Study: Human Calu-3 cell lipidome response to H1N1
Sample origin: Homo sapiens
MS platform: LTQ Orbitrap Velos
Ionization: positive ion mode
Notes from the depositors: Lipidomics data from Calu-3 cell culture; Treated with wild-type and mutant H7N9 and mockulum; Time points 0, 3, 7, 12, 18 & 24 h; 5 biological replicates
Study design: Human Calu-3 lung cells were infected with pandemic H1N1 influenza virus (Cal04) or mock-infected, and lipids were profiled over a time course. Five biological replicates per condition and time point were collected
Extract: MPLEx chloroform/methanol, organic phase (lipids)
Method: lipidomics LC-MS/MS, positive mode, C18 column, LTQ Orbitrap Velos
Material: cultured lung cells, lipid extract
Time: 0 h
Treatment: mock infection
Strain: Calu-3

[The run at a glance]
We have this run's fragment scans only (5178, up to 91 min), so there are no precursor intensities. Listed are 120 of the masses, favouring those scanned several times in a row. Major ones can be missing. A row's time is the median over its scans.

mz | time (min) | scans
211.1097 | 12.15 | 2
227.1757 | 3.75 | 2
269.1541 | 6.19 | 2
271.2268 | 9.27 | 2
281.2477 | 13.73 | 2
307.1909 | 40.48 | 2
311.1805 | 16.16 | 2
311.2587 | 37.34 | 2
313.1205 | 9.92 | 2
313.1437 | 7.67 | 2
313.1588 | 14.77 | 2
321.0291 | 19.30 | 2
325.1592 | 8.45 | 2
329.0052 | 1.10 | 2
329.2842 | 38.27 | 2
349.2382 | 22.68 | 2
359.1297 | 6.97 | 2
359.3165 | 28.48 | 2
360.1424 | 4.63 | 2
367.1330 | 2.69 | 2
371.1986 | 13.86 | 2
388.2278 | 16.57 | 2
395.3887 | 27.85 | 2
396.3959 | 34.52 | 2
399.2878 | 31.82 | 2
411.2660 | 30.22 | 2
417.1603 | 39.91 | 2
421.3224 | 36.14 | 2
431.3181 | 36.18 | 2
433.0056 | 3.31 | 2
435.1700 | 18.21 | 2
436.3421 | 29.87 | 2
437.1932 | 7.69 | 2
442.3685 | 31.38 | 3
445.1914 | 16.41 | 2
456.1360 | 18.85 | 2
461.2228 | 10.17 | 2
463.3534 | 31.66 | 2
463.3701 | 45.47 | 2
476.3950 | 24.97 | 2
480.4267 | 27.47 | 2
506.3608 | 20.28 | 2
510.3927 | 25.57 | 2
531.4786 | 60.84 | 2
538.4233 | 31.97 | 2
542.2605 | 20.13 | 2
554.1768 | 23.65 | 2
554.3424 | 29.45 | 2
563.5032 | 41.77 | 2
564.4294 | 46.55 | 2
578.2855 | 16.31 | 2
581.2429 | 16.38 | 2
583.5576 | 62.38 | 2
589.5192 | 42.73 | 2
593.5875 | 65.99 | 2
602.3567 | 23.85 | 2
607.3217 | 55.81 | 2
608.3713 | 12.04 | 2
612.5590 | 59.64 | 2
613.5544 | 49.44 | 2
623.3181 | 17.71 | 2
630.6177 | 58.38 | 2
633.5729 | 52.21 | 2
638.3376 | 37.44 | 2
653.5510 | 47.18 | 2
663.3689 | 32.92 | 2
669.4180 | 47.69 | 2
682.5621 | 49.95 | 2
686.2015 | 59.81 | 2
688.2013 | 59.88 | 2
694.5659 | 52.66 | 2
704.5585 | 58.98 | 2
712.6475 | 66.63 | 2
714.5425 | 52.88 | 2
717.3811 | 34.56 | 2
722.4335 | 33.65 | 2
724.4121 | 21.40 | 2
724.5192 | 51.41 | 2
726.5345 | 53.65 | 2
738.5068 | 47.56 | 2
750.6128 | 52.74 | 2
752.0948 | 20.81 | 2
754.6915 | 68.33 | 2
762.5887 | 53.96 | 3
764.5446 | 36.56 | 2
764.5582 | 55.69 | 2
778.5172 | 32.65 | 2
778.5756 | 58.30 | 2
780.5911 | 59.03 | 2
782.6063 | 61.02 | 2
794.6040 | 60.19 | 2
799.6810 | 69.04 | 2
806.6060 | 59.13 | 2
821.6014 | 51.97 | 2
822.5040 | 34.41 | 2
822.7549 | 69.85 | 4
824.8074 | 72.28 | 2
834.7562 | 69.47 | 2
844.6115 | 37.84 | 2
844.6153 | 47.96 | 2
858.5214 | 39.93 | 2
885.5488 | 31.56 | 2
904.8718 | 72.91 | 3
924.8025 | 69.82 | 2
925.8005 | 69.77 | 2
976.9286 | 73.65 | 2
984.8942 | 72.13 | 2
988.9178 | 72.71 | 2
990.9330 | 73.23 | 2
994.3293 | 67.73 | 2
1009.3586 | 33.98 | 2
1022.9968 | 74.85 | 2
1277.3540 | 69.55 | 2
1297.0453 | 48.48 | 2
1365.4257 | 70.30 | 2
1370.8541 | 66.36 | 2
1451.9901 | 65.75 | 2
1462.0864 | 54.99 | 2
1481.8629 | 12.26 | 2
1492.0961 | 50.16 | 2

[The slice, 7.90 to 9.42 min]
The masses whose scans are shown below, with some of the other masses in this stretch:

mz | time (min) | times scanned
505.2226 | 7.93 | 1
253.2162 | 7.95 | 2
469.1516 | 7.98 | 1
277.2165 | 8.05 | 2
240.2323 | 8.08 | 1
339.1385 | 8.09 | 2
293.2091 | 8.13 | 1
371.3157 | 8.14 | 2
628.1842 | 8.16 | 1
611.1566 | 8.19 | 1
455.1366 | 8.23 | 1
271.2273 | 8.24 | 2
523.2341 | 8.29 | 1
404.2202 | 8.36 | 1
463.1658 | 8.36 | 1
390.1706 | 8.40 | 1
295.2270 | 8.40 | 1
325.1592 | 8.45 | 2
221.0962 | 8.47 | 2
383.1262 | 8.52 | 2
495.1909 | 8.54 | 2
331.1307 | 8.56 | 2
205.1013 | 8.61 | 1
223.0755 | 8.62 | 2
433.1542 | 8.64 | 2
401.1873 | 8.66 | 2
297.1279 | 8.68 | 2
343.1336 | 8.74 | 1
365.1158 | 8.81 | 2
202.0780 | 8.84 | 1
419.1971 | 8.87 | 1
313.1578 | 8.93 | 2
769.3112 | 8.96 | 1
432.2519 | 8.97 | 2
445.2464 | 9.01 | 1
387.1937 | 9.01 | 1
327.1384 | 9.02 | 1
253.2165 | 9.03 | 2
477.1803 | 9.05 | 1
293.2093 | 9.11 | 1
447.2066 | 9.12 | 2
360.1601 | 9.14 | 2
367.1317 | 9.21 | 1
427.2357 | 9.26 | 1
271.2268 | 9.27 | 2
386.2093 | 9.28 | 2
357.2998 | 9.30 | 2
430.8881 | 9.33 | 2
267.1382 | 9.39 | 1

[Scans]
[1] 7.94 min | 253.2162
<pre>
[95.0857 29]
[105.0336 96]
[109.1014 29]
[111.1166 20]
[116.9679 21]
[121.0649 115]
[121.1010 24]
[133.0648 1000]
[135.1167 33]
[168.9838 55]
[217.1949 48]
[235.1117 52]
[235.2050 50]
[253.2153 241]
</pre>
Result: Composition C16H29O2+; not identified further.

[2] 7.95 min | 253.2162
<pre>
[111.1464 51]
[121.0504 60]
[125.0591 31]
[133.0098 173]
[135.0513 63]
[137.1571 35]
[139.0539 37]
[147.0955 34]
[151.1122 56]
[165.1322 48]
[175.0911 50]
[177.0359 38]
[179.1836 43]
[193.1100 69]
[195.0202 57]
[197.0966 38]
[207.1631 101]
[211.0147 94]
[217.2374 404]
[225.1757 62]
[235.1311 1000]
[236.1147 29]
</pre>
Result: Ion formula probably C16H29O2+. Some main peaks are unassigned, so the spectrum may be mixed.

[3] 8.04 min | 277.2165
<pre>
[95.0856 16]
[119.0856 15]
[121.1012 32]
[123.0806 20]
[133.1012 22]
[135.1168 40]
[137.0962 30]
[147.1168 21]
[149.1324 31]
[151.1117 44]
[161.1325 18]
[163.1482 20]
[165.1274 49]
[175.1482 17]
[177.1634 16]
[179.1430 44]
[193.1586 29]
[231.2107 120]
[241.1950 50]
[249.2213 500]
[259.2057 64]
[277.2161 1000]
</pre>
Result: Composition C18H29O2+; not identified further.
Annotated peaks:
  277.2161: C18H29O2+ precursor
  259.2057: C18H27O+ (H2O lost)
  249.2213: C17H29O+ (CO lost)
  241.1950: C18H25+ (2 H2O lost)
  231.2107: C17H27+ (CH2O2 lost)
  193.1586: C13H21O+ (C5H8O lost)
  179.1430: C12H19O+ (C6H10O lost)
  165.1274: C11H17O+
  151.1117: C10H15O+
  149.1324: C11H17+
  147.1168: C11H15+
  137.0962: C9H13O+
  135.1168: C10H15+
  133.1012: C10H13+
  121.1012: C9H13+

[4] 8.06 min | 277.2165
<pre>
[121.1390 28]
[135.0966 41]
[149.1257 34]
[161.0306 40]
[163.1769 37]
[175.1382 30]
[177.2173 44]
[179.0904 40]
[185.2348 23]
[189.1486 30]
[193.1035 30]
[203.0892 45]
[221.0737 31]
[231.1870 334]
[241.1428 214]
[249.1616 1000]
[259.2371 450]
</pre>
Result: Composition C18H29O2+; not identified further. This scan alone may not settle the call. Some main peaks are unassigned, so the spectrum may be mixed.

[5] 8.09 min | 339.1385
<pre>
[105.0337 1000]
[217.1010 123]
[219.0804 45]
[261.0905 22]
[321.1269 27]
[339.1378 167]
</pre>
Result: Composition C24H19O2+; not identified further.
Annotated peaks:
  339.1378: C24H19O2+ precursor
  219.0804: C16H11O+
  217.1010: C17H13+
  105.0337: C7H5O+

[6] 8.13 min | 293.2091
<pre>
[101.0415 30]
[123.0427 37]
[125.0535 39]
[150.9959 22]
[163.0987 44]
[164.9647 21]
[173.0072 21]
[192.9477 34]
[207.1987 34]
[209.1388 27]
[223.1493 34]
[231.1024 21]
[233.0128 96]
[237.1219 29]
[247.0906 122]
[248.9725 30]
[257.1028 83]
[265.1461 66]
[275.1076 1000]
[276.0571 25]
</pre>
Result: Ion formula probably C16H30NaO3+. This ion alone may not settle the call. Some main peaks are unassigned, so the spectrum may be mixed.

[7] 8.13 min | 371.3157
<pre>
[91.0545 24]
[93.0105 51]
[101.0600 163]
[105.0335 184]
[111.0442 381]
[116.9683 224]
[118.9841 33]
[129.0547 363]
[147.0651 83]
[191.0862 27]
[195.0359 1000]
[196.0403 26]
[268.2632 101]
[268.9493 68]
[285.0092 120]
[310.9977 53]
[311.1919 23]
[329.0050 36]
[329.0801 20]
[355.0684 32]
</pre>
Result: Composition C22H43O4+; not identified further.

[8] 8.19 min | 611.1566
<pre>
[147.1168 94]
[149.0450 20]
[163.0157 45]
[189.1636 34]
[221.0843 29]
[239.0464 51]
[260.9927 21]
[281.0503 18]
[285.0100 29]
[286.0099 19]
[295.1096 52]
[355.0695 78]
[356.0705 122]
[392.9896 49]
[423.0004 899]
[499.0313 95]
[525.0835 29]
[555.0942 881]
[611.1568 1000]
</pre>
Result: Losses from the precursor: C4H8 to 555.0942. Low-mass fragments fit 147.1168 C11H15+.

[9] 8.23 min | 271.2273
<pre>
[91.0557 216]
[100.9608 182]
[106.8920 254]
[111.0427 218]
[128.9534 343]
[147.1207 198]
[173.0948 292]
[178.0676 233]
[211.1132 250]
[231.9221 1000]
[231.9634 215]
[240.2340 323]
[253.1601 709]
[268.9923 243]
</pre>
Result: Ion formula probably C16H31O3+. This ion alone may not settle the call.

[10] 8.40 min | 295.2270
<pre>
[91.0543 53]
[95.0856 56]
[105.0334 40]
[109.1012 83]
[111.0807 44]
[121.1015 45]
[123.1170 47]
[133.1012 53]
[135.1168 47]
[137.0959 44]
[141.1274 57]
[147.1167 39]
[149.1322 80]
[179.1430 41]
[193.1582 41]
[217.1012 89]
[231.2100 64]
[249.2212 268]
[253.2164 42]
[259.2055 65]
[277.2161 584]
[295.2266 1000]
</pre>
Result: Likely formula C18H30O3 ([M+H]+, ion C18H31O3+).
Annotated peaks:
  295.2266: C18H31O3+ precursor
  277.2161: C18H29O2+ (H2O lost)
  259.2055: C18H27O+ (2 H2O lost)
  253.2164: C16H29O2+ (C2H2O lost)
  249.2212: C17H29O+ (CH2O2 lost)
  231.2100: C17H27+ (CH2O2 + H2O lost)
  193.1582: C13H21O+
  179.1430: C12H19O+
  149.1322: C11H17+
  147.1167: C11H15+
  141.1274: C9H17O+
  137.0959: C9H13O+
  135.1168: C10H15+
  133.1012: C10H13+
  123.1170: C9H15+
  121.1015: C9H13+
  111.0807: C7H11O+
  109.1012: C8H13+
  105.0334: C7H5O+
  95.0856: C7H11+
  91.0543: C7H7+
Structure candidates for C18H30O3 [M+H]+, most likely first:
  13-(3-oxocyclopenten-1-yl)tridecanoic acid, O=C(O)CCCCCCCCCCCCC1=CC(=O)CC1: 8%
  CCCCCC1=C(CCCCCCCC(=O)O)CCC1=O (in silico): 4%
  8-((1R,5S)-2-oxo-5-pentylcyclopent-3-en-1-yl)octanoic acid, CCCCCC1C=CC(=O)C1CCCCCCCC(=O)O: 4%
  other: 84%

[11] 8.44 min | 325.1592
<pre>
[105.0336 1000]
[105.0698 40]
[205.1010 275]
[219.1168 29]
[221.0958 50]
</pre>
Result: Composition C24H21O+; not identified further.
Annotated peaks:
  221.0958: C16H13O+
  205.1010: C16H13+
  105.0336: C7H5O+

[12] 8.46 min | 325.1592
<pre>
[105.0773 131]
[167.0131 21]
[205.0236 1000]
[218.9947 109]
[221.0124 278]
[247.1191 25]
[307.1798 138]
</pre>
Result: Composition C24H21O+; not identified further. This scan alone may not settle the call. Some main peaks are unassigned, so the spectrum may be mixed.

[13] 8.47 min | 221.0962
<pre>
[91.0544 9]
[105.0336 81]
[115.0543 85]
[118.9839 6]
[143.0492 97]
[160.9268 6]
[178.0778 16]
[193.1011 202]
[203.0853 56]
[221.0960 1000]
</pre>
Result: Composition C16H13O+; not identified further.
Annotated peaks:
  221.0960: C16H13O+ precursor
  203.0853: C16H11+ (H2O lost)
  193.1011: C15H13+ (CO lost)
  143.0492: C10H7O+ (C6H6 lost)
  115.0543: C9H7+
  105.0336: C7H5O+
  91.0544: C7H7+

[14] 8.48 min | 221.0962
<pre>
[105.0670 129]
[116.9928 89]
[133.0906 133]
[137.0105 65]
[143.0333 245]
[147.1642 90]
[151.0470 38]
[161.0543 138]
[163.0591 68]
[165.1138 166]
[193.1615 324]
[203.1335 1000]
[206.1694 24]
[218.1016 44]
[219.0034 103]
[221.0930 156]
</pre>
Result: Composition C16H13O+; not identified further. This scan alone may not settle the call. Some main peaks are unassigned, so the spectrum may be mixed.

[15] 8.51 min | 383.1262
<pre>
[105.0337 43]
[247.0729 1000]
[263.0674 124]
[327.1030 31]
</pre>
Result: Likely formula C23H20O4 ([M+Na]+, ion C23H20NaO4+).
Annotated peaks:
  263.0674: C15H12NaO3+
  247.0729: C15H12NaO2+
  105.0337: C7H5O+

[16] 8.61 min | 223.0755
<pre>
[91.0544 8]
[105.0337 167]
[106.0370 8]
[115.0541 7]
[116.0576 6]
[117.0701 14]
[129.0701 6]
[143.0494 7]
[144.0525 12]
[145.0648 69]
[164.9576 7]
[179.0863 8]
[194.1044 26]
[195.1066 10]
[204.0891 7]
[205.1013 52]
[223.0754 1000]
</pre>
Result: Composition C15H11O2+; not identified further.
Annotated peaks:
  223.0754: C15H11O2+ precursor
  179.0863: C14H11+ (CO2 lost)
  143.0494: C10H7O+ (C5H4O lost)
  115.0541: C9H7+
  105.0337: C7H5O+
  91.0544: C7H7+
Structure candidates for C15H10O2 [M+H]+, most likely first:
  3-phenoxy-1-phenylprop-2-yn-1-one, O=C(C#COc1ccccc1)c1ccccc1: 13%
  other: 87%

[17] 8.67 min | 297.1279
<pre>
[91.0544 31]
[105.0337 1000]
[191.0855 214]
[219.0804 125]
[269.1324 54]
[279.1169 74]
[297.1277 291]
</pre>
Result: Composition C22H17O+; not identified further.
Annotated peaks:
  297.1277: C22H17O+ precursor
  279.1169: C22H15+ (H2O lost)
  269.1324: C21H17+ (CO lost)
  219.0804: C16H11O+ (C6H6 lost)
  191.0855: C15H11+
  105.0337: C7H5O+
Structure candidates, most likely first:
  O=C(C(=C=Cc1ccccc1)c1ccccc1)c1ccccc1 as [M+H]+ (in silico): 7%
  4-hydroxy-1,4,4-triphenylbut-2-en-1-one, O=C(C=CC(O)(c1ccccc1)c1ccccc1)c1ccccc1 as [M+H-H2O]+: 6%
  other: 87%

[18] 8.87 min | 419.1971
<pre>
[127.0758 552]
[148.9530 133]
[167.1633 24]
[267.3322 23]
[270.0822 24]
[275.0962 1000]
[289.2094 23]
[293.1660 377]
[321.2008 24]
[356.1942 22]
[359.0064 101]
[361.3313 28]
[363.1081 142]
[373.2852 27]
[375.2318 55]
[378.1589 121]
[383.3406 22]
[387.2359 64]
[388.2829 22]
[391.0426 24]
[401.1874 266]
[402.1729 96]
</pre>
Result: Ion formula probably C25H27N2O4+.

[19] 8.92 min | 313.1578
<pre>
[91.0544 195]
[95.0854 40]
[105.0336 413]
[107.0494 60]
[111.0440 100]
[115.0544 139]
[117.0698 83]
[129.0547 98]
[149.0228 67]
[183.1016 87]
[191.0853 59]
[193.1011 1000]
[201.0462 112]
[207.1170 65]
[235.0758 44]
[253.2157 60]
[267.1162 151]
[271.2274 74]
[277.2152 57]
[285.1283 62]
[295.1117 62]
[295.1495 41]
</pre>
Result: Likely formula C23H20O ([M+H]+, ion C23H21O+).
Annotated peaks:
  295.1495: C23H19+ (H2O lost)
  285.1283: C21H17O+ (C2H4 lost)
  267.1162: C21H15+ (C2H6O lost)
  207.1170: C16H15+
  193.1011: C15H13+
  191.0853: C15H11+
  117.0698: C9H9+
  115.0544: C9H7+
  107.0494: C7H7O+
  105.0336: C7H5O+
  95.0854: C7H11+
  91.0544: C7H7+
Structure candidates for C23H20O [M+H]+, most likely first:
  1,3,5-triphenylpent-4-en-1-one, O=C(CC(C=Cc1ccccc1)c1ccccc1)c1ccccc1: 17%
  other: 83%

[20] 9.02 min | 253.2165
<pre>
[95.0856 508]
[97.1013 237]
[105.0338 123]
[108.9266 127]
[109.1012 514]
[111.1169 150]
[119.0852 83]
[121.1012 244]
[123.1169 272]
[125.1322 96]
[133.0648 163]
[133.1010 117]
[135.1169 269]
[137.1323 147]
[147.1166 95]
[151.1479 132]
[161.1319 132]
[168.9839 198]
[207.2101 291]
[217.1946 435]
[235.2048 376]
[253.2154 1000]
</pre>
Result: Composition C16H29O2+; not identified further.
Annotated peaks:
  253.2154: C16H29O2+ precursor
  235.2048: C16H27O+ (H2O lost)
  217.1946: C16H25+ (2 H2O lost)
  207.2101: C15H27+ (CH2O2 lost)
  151.1479: C11H19+
  137.1323: C10H17+
  135.1169: C10H15+
  133.1010: C10H13+
  125.1322: C9H17+
  123.1169: C9H15+
  121.1012: C9H13+
  119.0852: C9H11+
  111.1169: C8H15+
  109.1012: C8H13+
  97.1013: C7H13+
  95.0856: C7H11+

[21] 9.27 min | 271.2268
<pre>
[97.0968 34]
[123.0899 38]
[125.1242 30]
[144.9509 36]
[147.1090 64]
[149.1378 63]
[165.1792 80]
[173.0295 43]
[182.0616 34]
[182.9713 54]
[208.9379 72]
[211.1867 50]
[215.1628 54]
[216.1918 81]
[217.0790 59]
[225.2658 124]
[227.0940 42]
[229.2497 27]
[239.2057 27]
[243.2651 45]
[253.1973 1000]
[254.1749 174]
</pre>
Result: Ion formula probably C16H31O3+. This ion alone may not settle the call. Some main peaks are unassigned, so the spectrum may be mixed.

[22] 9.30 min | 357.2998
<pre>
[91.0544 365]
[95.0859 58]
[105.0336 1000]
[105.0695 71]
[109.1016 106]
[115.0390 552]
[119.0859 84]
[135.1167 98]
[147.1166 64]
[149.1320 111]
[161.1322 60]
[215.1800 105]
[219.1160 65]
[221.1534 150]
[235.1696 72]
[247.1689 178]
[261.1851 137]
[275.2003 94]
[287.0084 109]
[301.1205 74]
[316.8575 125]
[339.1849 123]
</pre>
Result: Composition C21H41O4+; not identified further.
Annotated peaks:
  161.1322: C12H17+
  149.1320: C11H17+
  147.1166: C11H15+
  135.1167: C10H15+
  119.0859: C9H11+
  115.0390: C5H7O3+
  109.1016: C8H13+
  105.0695: C8H9+
  105.0336: C7H5O+
  95.0859: C7H11+
  91.0544: C7H7+

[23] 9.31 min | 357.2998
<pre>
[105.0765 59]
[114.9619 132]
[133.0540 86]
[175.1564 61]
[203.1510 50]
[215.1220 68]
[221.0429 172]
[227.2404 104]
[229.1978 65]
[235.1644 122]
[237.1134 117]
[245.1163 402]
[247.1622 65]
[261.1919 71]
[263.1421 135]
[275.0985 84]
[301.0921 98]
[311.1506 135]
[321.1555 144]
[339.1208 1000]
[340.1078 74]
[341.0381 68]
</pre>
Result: Composition C21H41O4+; not identified further. This scan alone may not settle the call. Some main peaks are unassigned, so the spectrum may be mixed.

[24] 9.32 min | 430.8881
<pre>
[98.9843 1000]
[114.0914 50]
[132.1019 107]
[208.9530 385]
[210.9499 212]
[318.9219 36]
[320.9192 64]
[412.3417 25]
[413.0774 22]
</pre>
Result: Reads as inorganic or metal-containing ion.

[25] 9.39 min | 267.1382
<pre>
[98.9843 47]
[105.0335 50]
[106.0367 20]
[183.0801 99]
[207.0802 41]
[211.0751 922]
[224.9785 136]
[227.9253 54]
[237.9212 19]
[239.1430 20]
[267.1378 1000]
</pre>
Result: Likely formula C18H18O2 ([M+H]+, ion C18H19O2+).
Annotated peaks:
  267.1378: C18H19O2+ precursor
  211.0751: C14H11O2+ (C4H8 lost)
  207.0802: C15H11O+ (C3H8O lost)
  183.0801: C13H11O+ (C5H8O lost)
  105.0335: C7H5O+

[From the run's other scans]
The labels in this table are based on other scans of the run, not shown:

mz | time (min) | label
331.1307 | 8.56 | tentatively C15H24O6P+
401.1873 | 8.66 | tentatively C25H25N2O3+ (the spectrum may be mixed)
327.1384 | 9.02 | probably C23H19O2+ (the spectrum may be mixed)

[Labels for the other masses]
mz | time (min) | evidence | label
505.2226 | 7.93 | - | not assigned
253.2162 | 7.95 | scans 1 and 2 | probably C16H29O2+
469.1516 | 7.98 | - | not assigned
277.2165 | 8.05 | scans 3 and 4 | C18H29O2+
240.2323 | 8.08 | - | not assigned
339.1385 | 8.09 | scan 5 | C24H19O2+
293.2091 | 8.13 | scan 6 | tentatively C16H30NaO3+ (the spectrum may be mixed)
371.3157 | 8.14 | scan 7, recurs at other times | probably C22H43O4+ (perhaps background, or a peak's tail)
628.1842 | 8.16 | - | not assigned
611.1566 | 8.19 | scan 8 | not assigned
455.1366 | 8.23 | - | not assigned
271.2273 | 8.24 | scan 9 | tentatively C16H31O3+
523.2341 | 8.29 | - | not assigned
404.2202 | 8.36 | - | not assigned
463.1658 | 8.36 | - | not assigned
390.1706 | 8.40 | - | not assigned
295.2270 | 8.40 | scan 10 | probably C18H30O3 [M+H]+
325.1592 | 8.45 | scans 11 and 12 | C24H21O+
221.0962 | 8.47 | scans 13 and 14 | C16H13O+
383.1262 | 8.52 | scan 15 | probably C23H20O4 [M+Na]+
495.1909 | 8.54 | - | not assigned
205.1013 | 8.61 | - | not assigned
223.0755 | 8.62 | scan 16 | C15H11O2+
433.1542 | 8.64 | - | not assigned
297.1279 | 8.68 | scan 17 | C22H17O+
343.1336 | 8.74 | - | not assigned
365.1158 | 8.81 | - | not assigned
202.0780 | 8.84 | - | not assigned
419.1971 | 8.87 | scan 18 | tentatively C25H27N2O4+
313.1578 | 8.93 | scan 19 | probably C23H20O [M+H]+
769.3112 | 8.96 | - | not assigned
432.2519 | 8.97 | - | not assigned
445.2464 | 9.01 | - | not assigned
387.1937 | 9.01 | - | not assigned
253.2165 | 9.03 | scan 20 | C16H29O2+
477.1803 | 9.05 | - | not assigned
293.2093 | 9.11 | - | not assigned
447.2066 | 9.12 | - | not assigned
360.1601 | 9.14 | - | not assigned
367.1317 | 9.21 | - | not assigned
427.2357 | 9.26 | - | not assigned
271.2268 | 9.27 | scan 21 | tentatively C16H31O3+ (the spectrum may be mixed)
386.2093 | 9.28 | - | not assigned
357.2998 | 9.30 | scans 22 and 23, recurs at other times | C21H41O4+ (perhaps background, or a peak's tail)
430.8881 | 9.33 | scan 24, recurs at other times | probably an inorganic or metal-containing ion (perhaps background, or a peak's tail)
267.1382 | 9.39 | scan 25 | probably C18H18O2 [M+H]+